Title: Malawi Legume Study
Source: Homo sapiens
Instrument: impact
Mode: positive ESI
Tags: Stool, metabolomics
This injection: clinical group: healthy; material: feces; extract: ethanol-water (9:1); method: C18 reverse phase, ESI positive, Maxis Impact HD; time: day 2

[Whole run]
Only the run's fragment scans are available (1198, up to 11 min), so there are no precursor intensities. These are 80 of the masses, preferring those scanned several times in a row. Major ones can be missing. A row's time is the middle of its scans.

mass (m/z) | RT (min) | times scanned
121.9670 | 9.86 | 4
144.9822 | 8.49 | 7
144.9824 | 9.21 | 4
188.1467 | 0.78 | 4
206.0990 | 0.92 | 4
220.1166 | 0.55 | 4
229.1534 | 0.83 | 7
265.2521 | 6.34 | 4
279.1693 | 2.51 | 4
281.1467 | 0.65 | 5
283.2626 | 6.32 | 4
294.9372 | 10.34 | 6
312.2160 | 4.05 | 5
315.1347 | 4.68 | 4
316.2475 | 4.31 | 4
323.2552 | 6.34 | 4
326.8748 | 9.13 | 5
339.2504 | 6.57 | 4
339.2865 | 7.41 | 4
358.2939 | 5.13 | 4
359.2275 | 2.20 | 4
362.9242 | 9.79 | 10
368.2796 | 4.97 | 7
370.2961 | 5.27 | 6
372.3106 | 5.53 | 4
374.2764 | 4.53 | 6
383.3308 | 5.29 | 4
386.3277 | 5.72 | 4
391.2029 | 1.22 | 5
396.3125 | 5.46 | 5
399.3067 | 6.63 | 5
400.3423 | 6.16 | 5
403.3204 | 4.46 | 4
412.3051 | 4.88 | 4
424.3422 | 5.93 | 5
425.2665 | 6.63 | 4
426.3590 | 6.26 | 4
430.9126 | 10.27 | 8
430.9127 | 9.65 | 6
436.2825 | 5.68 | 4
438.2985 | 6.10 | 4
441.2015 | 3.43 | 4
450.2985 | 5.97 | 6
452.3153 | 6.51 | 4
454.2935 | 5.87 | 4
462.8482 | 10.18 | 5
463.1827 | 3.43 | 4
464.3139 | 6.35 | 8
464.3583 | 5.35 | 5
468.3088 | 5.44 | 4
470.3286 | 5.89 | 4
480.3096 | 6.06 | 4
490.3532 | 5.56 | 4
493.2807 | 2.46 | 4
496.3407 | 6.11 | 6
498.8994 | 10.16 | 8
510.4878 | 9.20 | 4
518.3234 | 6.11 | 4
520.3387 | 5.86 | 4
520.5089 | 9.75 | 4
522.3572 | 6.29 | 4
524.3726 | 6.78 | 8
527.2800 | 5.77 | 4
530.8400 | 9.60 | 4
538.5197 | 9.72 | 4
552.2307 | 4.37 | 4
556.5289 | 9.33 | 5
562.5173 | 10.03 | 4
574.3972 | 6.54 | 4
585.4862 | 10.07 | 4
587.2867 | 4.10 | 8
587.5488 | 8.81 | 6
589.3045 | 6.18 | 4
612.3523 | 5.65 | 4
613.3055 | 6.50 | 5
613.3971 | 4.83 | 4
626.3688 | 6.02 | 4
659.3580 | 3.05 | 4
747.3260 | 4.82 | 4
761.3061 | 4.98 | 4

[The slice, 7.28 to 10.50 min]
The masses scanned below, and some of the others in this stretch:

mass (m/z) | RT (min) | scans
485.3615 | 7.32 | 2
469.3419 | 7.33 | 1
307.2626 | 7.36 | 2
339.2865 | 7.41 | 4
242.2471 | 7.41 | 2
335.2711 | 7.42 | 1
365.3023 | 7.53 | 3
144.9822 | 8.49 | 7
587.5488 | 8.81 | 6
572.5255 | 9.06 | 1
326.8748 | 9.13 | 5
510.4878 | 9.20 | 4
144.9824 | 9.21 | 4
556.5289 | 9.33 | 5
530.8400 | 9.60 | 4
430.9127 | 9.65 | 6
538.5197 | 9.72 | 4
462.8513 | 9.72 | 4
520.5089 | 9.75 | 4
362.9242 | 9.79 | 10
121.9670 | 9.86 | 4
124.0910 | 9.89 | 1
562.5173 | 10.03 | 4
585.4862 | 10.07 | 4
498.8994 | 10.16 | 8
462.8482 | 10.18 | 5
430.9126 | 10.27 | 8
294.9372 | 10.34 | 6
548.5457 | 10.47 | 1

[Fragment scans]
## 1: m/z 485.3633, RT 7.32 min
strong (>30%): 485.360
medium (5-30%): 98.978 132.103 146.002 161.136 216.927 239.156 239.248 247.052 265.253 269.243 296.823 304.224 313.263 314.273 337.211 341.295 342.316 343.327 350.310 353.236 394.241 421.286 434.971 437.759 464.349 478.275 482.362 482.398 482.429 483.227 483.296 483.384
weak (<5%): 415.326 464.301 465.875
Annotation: Tentative composition C31H49O4+. This scan alone may not settle the call.

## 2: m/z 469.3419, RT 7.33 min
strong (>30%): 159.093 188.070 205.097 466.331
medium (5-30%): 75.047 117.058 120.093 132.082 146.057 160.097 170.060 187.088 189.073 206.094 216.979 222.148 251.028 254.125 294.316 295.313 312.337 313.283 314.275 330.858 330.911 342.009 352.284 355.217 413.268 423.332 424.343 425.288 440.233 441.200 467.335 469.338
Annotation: Likely the lipid FA 18:1 amide of tryptophan (C29H44N2O3, [M+H]+).
Annotated peaks: 132.082 C9H10N+ | 159.093 C10H11N2+ | 170.060 C11H8NO+ | 187.088 C11H11N2O+ | 188.070 C11H10NO2+ | 205.097 C11H13N2O2+ | 222.148 C13H20NO2+ | 294.316 C20H40N+ | 295.313 C19H39N2+ | 313.283 C18H37N2O2+ | 352.284 C21H38NO3+

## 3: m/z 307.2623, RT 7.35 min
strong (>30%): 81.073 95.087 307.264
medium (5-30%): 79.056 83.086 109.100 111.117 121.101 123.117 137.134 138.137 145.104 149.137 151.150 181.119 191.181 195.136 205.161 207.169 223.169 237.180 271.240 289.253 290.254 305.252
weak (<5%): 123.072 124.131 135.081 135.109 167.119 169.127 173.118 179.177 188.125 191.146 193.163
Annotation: Ion formula C20H35O2+; adduct and structure open.
Annotated peaks: 79.056 C6H7+ | 83.086 C6H11+ | 95.087 C7H11+ | 109.100 C8H13+ | 111.117 C8H15+ | 121.101 C9H13+ | 123.117 C9H15+ | 135.081 C9H11O+ | 137.134 C10H17+ | 151.150 C11H19+ | 191.181 C14H23+ | 205.161 C14H21O+ | 223.169 C14H23O2+ loss of C6H12 | 271.240 C20H31+ loss of 2 H2O | 289.253 C20H33O+ loss of H2O | 307.264 C20H35O2+ (precursor)

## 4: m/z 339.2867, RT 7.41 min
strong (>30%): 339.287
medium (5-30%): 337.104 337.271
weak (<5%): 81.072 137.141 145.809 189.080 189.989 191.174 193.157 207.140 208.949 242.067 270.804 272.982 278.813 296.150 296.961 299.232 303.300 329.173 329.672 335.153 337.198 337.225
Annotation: Tentative composition C21H39O3+. This scan alone may not settle the call.

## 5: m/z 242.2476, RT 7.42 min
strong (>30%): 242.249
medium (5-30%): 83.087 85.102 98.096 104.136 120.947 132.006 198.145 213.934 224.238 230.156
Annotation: Tentative composition C15H32NO+. This scan alone may not settle the call.

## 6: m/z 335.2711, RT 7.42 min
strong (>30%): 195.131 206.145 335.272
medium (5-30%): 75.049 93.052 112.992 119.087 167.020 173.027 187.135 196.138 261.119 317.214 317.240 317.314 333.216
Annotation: Tentative composition C20H35N2O2+. This scan alone may not settle the call. Much of the strong signal is not assigned to this ion.

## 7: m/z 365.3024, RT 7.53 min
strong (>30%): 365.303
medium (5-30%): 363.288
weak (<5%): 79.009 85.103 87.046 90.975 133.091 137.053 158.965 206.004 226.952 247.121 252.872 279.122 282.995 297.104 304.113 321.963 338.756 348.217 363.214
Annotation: Tentative composition C23H41O3+. This scan alone may not settle the call.

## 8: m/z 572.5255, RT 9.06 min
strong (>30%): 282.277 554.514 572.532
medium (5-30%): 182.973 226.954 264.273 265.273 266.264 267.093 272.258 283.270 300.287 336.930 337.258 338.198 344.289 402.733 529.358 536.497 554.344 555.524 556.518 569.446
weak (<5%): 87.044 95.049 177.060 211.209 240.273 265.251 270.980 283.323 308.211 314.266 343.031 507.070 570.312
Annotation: Ion formula C34H70NO5+; adduct and structure open.
Annotated peaks: 87.044 C4H7O2+ | 95.049 C6H7O+ | 265.251 C18H33O+ | 272.258 C16H34NO2+ | 282.277 C18H36NO+ | 314.266 C18H36NO3+ | 554.514 C34H68NO4+ loss of H2O | 572.532 C34H70NO5+ (precursor)

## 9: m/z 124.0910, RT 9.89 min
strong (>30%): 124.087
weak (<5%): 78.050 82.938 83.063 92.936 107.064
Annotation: Precursor loses NH3 to 107.064, C2H6O to 78.050. No formula scored well. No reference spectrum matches.

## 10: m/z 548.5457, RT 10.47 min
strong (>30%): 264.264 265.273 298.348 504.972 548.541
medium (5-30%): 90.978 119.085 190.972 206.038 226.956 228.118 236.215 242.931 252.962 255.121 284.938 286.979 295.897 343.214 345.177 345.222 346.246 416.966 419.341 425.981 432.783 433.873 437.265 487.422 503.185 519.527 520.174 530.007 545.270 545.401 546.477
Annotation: Tentative composition C36H70NO2+. This scan alone may not settle the call. Much of the strong signal is not assigned to this ion.

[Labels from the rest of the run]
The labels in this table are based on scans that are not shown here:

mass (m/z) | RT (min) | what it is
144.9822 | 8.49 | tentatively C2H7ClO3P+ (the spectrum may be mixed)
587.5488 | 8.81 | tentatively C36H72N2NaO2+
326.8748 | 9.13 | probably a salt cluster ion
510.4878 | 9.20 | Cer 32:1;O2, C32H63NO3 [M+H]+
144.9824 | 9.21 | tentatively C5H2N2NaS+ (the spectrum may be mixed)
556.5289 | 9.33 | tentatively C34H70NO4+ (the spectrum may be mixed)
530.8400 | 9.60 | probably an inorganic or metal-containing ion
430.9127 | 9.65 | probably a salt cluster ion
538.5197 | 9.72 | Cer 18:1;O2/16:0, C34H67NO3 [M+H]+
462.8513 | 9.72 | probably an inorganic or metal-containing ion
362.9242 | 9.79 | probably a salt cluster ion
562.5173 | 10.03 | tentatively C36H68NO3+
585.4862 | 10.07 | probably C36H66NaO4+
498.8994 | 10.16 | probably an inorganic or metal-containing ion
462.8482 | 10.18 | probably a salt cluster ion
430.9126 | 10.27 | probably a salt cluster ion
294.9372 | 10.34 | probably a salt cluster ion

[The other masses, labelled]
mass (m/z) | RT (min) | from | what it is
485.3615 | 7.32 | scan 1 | tentatively C31H49O4+
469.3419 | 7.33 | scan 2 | likely FA 18:1 amide of tryptophan, C29H44N2O3 [M+H]+
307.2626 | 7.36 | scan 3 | C20H35O2+
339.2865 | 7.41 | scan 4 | tentatively C21H39O3+
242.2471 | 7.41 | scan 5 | tentatively C15H32NO+
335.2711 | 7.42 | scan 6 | tentatively C20H35N2O2+ (the spectrum may be mixed)
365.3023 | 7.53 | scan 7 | tentatively C23H41O3+
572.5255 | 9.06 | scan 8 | C34H70NO5+
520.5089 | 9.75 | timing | probably [M+H-H2O]+ of the molecule that gives 538.5197 (Cer 18:1;O2/16:0)
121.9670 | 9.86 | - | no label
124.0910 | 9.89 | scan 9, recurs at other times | no label (perhaps background, or a peak's tail)
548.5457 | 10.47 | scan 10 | tentatively C36H70NO2+ (the spectrum may be mixed)

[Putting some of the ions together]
- At 9.72 min, 2 masses probably come from one molecule, Cer 18:1;O2/16:0 (C34H67NO3): 538.5197 [M+H]+ and 520.5089 [M+H-H2O]+.